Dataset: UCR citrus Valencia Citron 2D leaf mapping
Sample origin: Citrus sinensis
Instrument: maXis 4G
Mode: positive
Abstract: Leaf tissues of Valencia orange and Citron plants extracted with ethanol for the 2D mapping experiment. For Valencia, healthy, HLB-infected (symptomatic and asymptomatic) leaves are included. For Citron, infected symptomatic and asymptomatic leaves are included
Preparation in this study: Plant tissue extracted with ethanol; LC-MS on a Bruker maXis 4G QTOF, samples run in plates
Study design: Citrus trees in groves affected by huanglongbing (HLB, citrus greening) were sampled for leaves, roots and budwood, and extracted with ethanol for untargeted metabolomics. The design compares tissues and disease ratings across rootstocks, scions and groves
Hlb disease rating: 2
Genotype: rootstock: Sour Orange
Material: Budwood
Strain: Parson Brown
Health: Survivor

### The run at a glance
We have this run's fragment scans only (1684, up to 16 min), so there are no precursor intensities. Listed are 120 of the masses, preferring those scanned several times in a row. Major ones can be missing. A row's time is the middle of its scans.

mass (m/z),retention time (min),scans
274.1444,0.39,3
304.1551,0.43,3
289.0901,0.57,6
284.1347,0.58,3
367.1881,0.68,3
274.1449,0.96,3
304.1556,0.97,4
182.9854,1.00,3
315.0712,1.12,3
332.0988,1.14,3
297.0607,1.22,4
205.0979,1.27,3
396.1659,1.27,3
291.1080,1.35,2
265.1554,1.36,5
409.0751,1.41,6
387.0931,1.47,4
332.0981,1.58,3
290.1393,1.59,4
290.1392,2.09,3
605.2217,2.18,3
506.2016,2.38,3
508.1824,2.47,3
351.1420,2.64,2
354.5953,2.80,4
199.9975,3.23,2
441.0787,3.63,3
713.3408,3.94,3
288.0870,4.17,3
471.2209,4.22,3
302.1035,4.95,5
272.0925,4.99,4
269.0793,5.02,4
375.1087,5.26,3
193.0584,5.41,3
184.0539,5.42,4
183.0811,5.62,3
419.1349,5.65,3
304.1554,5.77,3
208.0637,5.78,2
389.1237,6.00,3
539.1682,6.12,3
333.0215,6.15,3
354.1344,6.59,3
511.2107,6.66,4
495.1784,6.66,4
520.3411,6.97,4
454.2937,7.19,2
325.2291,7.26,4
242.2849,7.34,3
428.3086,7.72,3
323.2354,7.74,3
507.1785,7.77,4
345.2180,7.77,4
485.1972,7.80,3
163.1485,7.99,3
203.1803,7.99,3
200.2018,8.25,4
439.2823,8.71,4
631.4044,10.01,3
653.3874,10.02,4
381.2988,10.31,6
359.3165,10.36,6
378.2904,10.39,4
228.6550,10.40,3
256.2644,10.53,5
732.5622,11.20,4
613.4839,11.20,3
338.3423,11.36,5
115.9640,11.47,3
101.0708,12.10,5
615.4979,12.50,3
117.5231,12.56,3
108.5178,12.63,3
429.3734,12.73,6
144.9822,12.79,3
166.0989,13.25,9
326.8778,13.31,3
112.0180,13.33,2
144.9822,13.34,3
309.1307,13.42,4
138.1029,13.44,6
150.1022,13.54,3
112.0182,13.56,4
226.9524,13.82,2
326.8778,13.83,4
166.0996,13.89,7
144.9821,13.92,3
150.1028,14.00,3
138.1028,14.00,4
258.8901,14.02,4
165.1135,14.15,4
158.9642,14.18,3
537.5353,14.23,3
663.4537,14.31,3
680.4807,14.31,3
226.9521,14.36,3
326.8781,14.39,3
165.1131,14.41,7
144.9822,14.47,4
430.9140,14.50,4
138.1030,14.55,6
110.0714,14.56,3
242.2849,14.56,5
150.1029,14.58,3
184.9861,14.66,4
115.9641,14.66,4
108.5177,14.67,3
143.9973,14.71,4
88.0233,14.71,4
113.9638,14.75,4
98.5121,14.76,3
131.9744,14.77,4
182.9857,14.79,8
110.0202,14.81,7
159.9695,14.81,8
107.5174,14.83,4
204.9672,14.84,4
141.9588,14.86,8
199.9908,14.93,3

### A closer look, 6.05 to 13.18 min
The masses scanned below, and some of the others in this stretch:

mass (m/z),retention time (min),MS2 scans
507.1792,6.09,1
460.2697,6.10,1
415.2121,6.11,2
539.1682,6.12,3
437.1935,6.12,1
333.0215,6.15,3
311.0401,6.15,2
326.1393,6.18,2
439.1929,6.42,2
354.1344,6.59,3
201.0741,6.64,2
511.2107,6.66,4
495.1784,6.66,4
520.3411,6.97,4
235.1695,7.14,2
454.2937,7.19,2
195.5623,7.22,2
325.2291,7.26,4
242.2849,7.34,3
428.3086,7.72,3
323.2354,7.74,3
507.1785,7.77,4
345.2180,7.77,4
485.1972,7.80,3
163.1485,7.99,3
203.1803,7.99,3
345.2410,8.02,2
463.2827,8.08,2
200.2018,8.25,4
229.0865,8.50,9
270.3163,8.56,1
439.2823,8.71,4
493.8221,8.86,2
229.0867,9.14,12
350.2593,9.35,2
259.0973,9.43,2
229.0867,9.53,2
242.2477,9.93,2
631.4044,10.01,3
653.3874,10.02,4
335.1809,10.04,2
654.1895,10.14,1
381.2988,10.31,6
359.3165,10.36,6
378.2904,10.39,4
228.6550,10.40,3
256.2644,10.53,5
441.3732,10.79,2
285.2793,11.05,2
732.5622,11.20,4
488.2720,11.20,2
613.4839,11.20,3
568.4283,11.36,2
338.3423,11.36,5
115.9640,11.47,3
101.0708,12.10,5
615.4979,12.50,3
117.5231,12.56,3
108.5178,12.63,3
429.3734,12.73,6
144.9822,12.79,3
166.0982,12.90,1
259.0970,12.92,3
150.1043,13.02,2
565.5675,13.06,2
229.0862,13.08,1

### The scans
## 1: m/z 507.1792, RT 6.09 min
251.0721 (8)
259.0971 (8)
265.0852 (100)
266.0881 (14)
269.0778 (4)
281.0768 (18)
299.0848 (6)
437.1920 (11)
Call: Tentative composition C30H28NaO6+. A better scan would help confirm this.
Peaks: 251.0721 = C16H11O3+ | 259.0971 = C15H15O4+ | 269.0778 = C14H14NaO4+ | 281.0768 = C15H14NaO4+

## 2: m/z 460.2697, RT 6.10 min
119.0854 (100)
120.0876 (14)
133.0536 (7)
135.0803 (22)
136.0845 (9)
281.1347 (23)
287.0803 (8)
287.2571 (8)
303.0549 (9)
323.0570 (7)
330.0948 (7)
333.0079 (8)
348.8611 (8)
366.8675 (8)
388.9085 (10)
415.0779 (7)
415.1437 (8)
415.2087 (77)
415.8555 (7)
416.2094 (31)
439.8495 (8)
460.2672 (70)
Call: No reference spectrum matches. No confident formula. Neutral losses: C2H7N to 415.2087. Low-mass fragments fit 119.0854 C9H11+.

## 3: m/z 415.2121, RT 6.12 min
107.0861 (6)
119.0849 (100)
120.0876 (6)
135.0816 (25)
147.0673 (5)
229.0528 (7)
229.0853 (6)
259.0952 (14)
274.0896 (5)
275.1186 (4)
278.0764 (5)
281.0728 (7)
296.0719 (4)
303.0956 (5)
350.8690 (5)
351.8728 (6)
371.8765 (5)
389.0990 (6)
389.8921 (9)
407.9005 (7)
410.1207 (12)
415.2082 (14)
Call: Ion C24H31O6+, likely [M+H]+ of C24H30O6; structure open.
Peaks: 107.0861 = C8H11+ | 119.0849 = C9H11+ | 135.0816 = C9H11O+ | 229.0853 = C14H13O3+ | 259.0952 = C15H15O4+ | 415.2082 = C24H31O6+ precursor

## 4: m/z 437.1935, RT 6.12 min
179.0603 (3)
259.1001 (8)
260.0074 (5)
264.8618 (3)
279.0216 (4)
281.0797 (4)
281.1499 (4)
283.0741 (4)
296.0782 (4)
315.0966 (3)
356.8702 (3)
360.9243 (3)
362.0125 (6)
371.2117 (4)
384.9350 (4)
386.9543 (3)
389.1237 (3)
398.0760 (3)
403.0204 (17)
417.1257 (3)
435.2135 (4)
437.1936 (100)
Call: Comes out with scan 3, and the two masses fit one molecule, C24H30O6, as [M+H]+ there and [M+Na]+ here. So this ion is probably C24H30NaO6+.

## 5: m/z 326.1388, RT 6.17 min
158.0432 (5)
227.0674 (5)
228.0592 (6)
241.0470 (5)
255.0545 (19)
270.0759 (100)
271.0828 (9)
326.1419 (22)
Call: Ion formula C19H20NO4+; adduct and structure open.
Peaks: 158.0432 = C6H8NO4+ | 241.0470 = C14H9O4+ (loss of C5H11N) | 270.0759 = C15H12NO4+ (loss of C4H8) | 326.1419 = C19H20NO4+ precursor
Candidates for C19H19NO4 [M+H]+, with the chance of each: Junosine, CC(C)=CCc1c(O)cc2c(c1O)c(=O)c1cccc(O)c1n2C, p=0.22 | Buxifoliadine C, COc1cc2[nH]c3c(O)cccc3c(=O)c2c(O)c1CC=C(C)C, p=0.10 | Glycocitrine-I, CC(C)=CCc1c(O)cc(O)c2c(=O)c3cccc(O)c3n(C)c12, p=0.06 | none of these, p=0.62

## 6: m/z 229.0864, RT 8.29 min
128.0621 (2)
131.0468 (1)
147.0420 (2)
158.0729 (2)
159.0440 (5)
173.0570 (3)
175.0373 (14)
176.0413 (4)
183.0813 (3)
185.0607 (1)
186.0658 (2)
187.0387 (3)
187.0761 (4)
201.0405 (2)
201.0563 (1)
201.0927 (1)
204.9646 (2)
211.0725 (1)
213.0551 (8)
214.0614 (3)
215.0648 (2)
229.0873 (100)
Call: Ion formula C14H13O3+; adduct and structure open.
Peaks: 159.0440 = C10H7O2+ (loss of C4H6O) | 175.0373 = C10H7O3+ (loss of C4H6) | 183.0813 = C13H11O+ (loss of CH2O2) | 185.0607 = C12H9O2+ (loss of C2H4O) | 187.0387 = C11H7O3+ (loss of C3H6) | 187.0761 = C12H11O2+ (loss of C2H2O) | 201.0563 = C12H9O3+ (loss of C2H4) | 201.0927 = C13H13O2+ (loss of CO) | 213.0551 = C13H9O3+ (loss of CH4) | 229.0873 = C14H13O3+ precursor

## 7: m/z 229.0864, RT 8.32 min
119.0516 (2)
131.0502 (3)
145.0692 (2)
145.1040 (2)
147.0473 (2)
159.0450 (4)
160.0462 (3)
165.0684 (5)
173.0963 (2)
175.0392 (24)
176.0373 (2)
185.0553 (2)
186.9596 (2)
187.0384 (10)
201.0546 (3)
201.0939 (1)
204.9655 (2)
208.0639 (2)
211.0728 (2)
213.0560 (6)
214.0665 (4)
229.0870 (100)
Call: Ion C14H13O3+, likely [M+H]+ of C14H12O3; structure open.
Peaks: 131.0502 = C9H7O+ (loss of C5H6O2) | 159.0450 = C10H7O2+ (loss of C4H6O) | 165.0684 = C13H9+ (loss of CH2O2 + H2O) | 173.0963 = C12H13O+ (loss of C2O2) | 175.0392 = C10H7O3+ (loss of C4H6) | 187.0384 = C11H7O3+ (loss of C3H6) | 201.0546 = C12H9O3+ (loss of C2H4) | 213.0560 = C13H9O3+ (loss of CH4) | 229.0870 = C14H13O3+ precursor
Candidates for C14H12O3 [M+H]+, with the chance of each: Seselin, CC1(C)C=Cc2c(ccc3ccc(=O)oc23)O1, p=0.18 | Xanthyletin, CC1(C)C=Cc2cc3ccc(=O)oc3cc2O1, p=0.11 | none of these, p=0.71

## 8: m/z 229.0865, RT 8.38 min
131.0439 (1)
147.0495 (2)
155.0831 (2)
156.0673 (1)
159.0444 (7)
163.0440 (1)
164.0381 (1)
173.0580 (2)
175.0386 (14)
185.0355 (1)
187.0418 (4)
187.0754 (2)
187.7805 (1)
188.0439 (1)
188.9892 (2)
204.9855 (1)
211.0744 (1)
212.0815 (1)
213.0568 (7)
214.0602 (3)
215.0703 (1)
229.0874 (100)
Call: Ion formula C14H13O3+; adduct and structure open.
Peaks: 159.0444 = C10H7O2+ (loss of C4H6O) | 173.0580 = C11H9O2+ (loss of C3H4O) | 175.0386 = C10H7O3+ (loss of C4H6) | 187.0754 = C12H11O2+ (loss of C2H2O) | 211.0744 = C14H11O2+ (loss of H2O) | 215.0703 = C13H11O3+ (loss of CH2) | 229.0874 = C14H13O3+ precursor

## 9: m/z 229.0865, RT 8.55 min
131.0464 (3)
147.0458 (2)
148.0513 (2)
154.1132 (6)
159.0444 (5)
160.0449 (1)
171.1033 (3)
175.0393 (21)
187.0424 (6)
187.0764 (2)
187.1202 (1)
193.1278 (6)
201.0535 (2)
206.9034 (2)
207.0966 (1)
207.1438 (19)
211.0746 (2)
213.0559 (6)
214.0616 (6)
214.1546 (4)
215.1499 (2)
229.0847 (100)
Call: Ion C14H13O3+, likely [M+H]+ of C14H12O3; structure open.

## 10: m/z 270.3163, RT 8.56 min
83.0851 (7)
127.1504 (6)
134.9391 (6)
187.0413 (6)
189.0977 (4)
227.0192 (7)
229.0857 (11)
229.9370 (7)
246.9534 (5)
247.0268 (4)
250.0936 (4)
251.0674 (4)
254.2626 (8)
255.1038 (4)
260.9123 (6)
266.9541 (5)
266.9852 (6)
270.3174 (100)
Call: Ion formula C18H40N+; adduct and structure open. A better scan would help confirm this.

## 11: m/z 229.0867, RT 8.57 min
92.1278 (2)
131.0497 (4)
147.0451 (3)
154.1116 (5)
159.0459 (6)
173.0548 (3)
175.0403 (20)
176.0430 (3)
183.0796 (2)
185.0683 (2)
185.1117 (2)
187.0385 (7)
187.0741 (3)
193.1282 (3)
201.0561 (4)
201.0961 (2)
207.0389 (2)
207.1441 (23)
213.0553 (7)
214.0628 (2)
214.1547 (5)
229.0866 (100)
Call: Ion formula C14H13O3+; adduct and structure open.

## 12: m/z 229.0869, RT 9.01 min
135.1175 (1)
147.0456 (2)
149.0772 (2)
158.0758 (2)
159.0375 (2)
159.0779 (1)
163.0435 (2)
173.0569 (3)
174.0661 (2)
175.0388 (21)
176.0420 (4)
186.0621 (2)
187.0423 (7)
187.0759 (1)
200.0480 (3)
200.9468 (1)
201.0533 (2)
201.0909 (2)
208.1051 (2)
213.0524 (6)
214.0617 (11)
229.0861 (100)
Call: Ion formula C14H13O3+; adduct and structure open. Likely class: Coumarins and derivatives.
Peaks: 175.0388 = C10H7O3+ (loss of C4H6) | 187.0759 = C12H11O2+ (loss of C2H2O) | 201.0533 = C12H9O3+ (loss of C2H4) | 201.0909 = C13H13O2+ (loss of CO) | 213.0524 = C13H9O3+ (loss of CH4) | 229.0861 = C14H13O3+ precursor
Candidates, with the chance of each: Marmesin, CC(C)(O)C1Cc2cc3ccc(=O)oc3cc2O1 as [M+H-H2O]+, p=0.07 | 2-prop-1-en-2-yl-2,3-dihydrofuro[2,3-g]chromen-6-one, C=C(C)C1Cc2cc3oc(=O)ccc3cc2O1 as [M+H]+, p=0.05 | none of these, p=0.88

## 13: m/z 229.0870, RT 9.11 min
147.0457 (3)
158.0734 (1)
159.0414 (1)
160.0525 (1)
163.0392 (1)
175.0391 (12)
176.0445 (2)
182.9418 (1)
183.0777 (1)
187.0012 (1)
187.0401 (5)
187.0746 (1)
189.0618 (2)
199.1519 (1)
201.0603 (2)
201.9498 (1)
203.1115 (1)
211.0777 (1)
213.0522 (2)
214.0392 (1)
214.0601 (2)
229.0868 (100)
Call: Ion formula C14H13O3+; adduct and structure open.
Peaks: 163.0392 = C9H7O3+ (loss of C5H6) | 175.0391 = C10H7O3+ (loss of C4H6) | 187.0401 = C11H7O3+ (loss of C3H6) | 187.0746 = C12H11O2+ (loss of C2H2O) | 229.0868 = C14H13O3+ precursor
Candidates, with the chance of each: Marmesin, CC(C)(O)C1Cc2cc3ccc(=O)oc3cc2O1 as [M+H-H2O]+, p=0.10 | 2-prop-1-en-2-yl-2,3-dihydrofuro[2,3-g]chromen-6-one, C=C(C)C1Cc2cc3oc(=O)ccc3cc2O1 as [M+H]+, p=0.07 | none of these, p=0.83

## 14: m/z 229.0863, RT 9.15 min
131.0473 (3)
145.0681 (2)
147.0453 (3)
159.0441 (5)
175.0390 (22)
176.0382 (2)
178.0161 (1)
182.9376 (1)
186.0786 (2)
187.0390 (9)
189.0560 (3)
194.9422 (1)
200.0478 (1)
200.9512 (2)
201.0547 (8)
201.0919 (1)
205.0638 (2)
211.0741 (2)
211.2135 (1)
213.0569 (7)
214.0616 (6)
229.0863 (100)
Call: Ion C14H13O3+, likely [M+H]+ of C14H12O3; structure open.
Peaks: 147.0453 = C9H7O2+ (loss of C5H6O) | 159.0441 = C10H7O2+ (loss of C4H6O) | 175.0390 = C10H7O3+ (loss of C4H6) | 187.0390 = C11H7O3+ (loss of C3H6) | 189.0560 = C11H9O3+ (loss of C3H4) | 201.0547 = C12H9O3+ (loss of C2H4) | 201.0919 = C13H13O2+ (loss of CO) | 211.0741 = C14H11O2+ (loss of H2O) | 229.0863 = C14H13O3+ precursor
Candidates for C14H12O3 [M+H]+, with the chance of each: Seselin, CC1(C)C=Cc2c(ccc3ccc(=O)oc23)O1, p=0.18 | Xanthyletin, CC1(C)C=Cc2cc3ccc(=O)oc3cc2O1, p=0.11 | none of these, p=0.71

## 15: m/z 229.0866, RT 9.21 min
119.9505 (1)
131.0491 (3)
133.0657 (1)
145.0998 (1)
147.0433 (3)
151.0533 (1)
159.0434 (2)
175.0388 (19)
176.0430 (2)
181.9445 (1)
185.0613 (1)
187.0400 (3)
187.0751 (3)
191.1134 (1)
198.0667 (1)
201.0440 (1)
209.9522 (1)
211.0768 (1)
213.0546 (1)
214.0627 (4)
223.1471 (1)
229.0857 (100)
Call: Ion formula C14H13O3+; adduct and structure open.
Peaks: 131.0491 = C9H7O+ (loss of C5H6O2) | 133.0657 = C9H9O+ (loss of C5H4O2) | 145.0998 = C11H13+ (loss of C3O3) | 147.0433 = C9H7O2+ (loss of C5H6O) | 151.0533 = C12H7+ (loss of C2H6O3) | 159.0434 = C10H7O2+ (loss of C4H6O) | 175.0388 = C10H7O3+ (loss of C4H6) | 187.0400 = C11H7O3+ (loss of C3H6) | 187.0751 = C12H11O2+ (loss of C2H2O) | 211.0768 = C14H11O2+ (loss of H2O) | 213.0546 = C13H9O3+ (loss of CH4) | 229.0857 = C14H13O3+ precursor

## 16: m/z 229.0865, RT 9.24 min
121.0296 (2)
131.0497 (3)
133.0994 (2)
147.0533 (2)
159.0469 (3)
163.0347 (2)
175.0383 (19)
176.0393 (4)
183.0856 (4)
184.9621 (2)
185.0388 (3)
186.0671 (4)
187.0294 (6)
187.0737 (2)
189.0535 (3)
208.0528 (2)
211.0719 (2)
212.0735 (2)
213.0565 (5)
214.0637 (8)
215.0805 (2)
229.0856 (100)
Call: Ion formula C14H13O3+; adduct and structure open.
Peaks: 121.0296 = C7H5O2+ | 131.0497 = C9H7O+ (loss of C5H6O2) | 175.0383 = C10H7O3+ (loss of C4H6) | 187.0737 = C12H11O2+ (loss of C2H2O) | 189.0535 = C11H9O3+ (loss of C3H4) | 229.0856 = C14H13O3+ precursor
Candidates, with the chance of each: Marmesin, CC(C)(O)C1Cc2cc3ccc(=O)oc3cc2O1 as [M+H-H2O]+, p=0.25 | Seselin, CC1(C)C=Cc2c(ccc3ccc(=O)oc23)O1 as [M+H]+, p=0.12 | 2-methyl-9H-xanthene-1,6-diol, Cc1ccc2c(c1O)Cc1ccc(O)cc1O2 as [M+H]+, p=0.05 | none of these, p=0.58

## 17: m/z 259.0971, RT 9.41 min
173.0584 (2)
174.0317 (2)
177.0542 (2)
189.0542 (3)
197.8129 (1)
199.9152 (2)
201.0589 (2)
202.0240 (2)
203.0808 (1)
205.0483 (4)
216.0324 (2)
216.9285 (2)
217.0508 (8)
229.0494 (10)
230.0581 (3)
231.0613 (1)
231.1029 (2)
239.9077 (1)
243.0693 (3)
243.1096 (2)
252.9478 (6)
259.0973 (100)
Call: Ion formula C15H15O4+; adduct and structure open.
Peaks: 173.0584 = C11H9O2+ (loss of C4H6O2) | 177.0542 = C10H9O3+ (loss of C5H6O) | 189.0542 = C11H9O3+ (loss of C4H6O) | 205.0483 = C11H9O4+ (loss of C4H6) | 217.0508 = C12H9O4+ (loss of C3H6) | 229.0494 = C13H9O4+ (loss of C2H6) | 231.1029 = C14H15O3+ (loss of CO) | 259.0973 = C15H15O4+ precursor

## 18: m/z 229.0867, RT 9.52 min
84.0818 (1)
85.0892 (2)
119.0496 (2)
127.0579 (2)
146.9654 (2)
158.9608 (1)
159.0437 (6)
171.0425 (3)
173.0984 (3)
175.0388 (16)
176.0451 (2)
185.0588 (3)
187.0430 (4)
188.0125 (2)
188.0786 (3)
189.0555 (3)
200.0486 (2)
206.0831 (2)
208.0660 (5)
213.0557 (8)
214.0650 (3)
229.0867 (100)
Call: Ion formula C14H13O3+; adduct and structure open.
Peaks: 119.0496 = C8H7O+ | 159.0437 = C10H7O2+ (loss of C4H6O) | 171.0425 = C11H7O2+ (loss of C3H6O) | 175.0388 = C10H7O3+ (loss of C4H6) | 185.0588 = C12H9O2+ (loss of C2H4O) | 189.0555 = C11H9O3+ (loss of C3H4) | 213.0557 = C13H9O3+ (loss of CH4) | 229.0867 = C14H13O3+ precursor
Candidates, with the chance of each: Seselin, CC1(C)C=Cc2c(ccc3ccc(=O)oc23)O1 as [M+H]+, p=0.09 | Marmesin, CC(C)(O)C1Cc2cc3ccc(=O)oc3cc2O1 as [M+H-H2O]+, p=0.06 | 2-prop-1-en-2-yl-2,3-dihydrofuro[2,3-g]chromen-6-one, C=C(C)C1Cc2cc3oc(=O)ccc3cc2O1 as [M+H]+, p=0.06 | angenomalin, C=C(C)C1Cc2c(ccc3ccc(=O)oc23)O1 as [M+H]+, p=0.05 | none of these, p=0.74

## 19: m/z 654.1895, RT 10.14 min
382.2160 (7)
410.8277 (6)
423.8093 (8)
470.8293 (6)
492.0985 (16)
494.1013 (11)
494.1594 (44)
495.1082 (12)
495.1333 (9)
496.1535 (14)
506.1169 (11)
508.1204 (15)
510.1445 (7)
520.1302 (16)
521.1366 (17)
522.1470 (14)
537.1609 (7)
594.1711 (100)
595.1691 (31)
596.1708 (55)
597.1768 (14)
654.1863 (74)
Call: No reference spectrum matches. No confident formula. Neutral losses: C2H4O2 to 594.1711, C5H8O4 to 522.1470.

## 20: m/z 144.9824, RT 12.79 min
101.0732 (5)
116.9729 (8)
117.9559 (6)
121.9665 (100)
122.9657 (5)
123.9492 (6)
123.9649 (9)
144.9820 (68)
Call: Reads as inorganic or metal-containing ion.

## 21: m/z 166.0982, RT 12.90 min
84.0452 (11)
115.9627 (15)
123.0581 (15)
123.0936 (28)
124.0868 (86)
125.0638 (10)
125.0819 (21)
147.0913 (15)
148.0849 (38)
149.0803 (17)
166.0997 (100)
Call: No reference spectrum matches. No confident formula. Neutral losses: C2H2O to 124.0868. Low-mass fragments fit 84.0452 C4H6NO+.

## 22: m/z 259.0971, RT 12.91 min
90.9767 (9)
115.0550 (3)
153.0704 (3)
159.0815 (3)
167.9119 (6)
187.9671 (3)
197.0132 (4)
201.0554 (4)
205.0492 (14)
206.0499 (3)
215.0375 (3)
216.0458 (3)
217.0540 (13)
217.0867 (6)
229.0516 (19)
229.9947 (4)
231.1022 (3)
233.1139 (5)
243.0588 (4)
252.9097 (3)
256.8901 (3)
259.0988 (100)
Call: Tentative composition C15H15O4+.

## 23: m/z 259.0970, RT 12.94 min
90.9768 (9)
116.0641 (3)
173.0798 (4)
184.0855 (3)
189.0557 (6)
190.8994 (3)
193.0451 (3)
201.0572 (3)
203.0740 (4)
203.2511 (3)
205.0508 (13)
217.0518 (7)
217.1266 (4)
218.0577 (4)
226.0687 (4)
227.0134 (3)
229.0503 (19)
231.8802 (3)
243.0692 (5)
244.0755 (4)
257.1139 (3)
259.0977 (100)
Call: Tentative composition C15H15O4+.

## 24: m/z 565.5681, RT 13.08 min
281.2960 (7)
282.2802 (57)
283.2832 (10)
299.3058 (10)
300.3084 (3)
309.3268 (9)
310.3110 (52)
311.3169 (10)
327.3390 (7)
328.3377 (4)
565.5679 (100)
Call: Likely N-[2-(hexadecanoylamino)ethyl]octadecanamide, CCCCCCCCCCCCCCCCCC(=O)NCCNC(=O)CCCCCCCCCCCCCCC or a close isomer (C36H72N2O2, [M+H]+). Likely class: Fatty Acyls.
Peaks: 281.2960 = C18H37N2+ | 282.2802 = C18H36NO+ | 299.3058 = C18H39N2O+ | 309.3268 = C20H41N2+ | 310.3110 = C20H40NO+ | 327.3390 = C20H43N2O+ | 565.5679 = C36H73N2O2+ precursor

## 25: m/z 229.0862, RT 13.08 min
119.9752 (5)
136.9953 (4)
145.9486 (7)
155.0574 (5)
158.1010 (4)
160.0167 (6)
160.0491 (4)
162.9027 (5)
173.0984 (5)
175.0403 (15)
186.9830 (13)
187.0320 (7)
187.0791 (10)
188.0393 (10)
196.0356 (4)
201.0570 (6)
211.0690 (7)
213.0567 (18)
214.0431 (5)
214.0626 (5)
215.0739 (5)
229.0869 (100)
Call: Tentative composition C14H13O3+.

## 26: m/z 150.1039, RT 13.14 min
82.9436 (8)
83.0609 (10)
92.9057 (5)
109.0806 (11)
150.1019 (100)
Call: Tentative composition C8H12N3+. A better scan would help confirm this.

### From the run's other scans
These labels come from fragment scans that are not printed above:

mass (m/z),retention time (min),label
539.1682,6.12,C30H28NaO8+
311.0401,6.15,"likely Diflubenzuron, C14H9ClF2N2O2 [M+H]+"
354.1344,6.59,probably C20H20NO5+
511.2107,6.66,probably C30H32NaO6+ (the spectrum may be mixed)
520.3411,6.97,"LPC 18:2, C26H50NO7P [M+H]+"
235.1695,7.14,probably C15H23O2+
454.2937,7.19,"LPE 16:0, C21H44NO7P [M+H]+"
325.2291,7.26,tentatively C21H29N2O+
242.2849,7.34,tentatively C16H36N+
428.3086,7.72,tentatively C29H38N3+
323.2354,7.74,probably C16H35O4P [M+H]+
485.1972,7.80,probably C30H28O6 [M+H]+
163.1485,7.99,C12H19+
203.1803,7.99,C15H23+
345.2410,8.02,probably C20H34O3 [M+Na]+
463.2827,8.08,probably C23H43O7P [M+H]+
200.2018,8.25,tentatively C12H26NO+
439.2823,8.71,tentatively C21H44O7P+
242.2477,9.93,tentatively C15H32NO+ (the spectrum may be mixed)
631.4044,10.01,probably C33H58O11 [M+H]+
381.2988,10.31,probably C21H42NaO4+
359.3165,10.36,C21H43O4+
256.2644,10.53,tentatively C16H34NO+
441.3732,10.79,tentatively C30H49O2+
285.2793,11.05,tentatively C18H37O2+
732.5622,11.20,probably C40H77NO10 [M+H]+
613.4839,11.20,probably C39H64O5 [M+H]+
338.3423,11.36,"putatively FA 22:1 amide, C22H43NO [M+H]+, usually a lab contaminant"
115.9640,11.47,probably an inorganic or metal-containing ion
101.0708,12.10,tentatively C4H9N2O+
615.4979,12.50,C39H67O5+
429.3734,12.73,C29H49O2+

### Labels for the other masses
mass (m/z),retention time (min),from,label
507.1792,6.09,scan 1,tentatively C30H28NaO6+
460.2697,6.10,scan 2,not assigned
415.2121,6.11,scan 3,probably C24H30O6 [M+H]+
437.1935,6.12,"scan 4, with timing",probably [M+Na]+ of the molecule that gives 415.2121 (C24H30O6)
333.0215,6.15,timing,probably [M+Na]+ of the molecule that gives 311.0401 (likely Diflubenzuron)
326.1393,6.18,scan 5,C19H20NO4+
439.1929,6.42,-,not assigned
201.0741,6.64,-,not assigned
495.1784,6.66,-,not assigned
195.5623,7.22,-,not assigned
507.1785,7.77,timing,probably [M+Na]+ of the molecule that gives 485.1972 (C30H28O6)
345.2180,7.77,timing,probably [M+Na]+ of the molecule that gives 323.2354 (C16H35O4P)
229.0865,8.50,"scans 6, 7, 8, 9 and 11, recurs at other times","probably C14H12O3 [M+H]+ (perhaps background, or a peak's tail)"
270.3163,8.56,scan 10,probably C18H40N+
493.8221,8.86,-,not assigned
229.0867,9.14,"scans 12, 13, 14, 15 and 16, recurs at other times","probably C14H12O3 [M+H]+ (perhaps background, or a peak's tail)"
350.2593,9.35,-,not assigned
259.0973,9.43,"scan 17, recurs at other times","C15H15O4+ (perhaps background, or a peak's tail)"
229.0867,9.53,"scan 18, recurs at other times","C14H13O3+ (perhaps background, or a peak's tail)"
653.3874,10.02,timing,probably [M+Na]+ of the molecule that gives 631.4044 (C33H58O11)
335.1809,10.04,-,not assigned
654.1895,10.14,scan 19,not assigned
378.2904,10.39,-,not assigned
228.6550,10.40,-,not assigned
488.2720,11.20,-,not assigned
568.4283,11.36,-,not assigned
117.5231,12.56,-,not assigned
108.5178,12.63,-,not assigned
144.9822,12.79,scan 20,probably an inorganic or metal-containing ion
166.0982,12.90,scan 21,not assigned
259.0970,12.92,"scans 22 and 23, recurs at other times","tentatively C15H15O4+ (perhaps background, or a peak's tail)"
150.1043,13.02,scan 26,tentatively C8H12N3+
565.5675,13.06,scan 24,"likely N-[2-(hexadecanoylamino)ethyl]octadecanamide or an isomer, C36H72N2O2 [M+H]+, usually a lab contaminant"
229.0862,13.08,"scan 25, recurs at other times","tentatively C14H13O3+ (perhaps background, or a peak's tail)"

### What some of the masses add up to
- At 6.11 min, 2 masses probably come from one molecule, C24H30O6: 415.2121 [M+H]+ and 437.1935 [M+Na]+.
- At 6.15 min, 2 masses probably come from one molecule, likely Diflubenzuron (C14H9ClF2N2O2): 311.0401 [M+H]+ and 333.0215 [M+Na]+.
- At 7.74 min, 2 masses probably come from one molecule, C16H35O4P: 323.2354 [M+H]+ and 345.2180 [M+Na]+.
- At 7.80 min, 2 masses probably come from one molecule, C30H28O6: 485.1972 [M+H]+ and 507.1785 [M+Na]+.
- At 10.01 min, 2 masses probably come from one molecule, C33H58O11: 631.4044 [M+H]+ and 653.3874 [M+Na]+.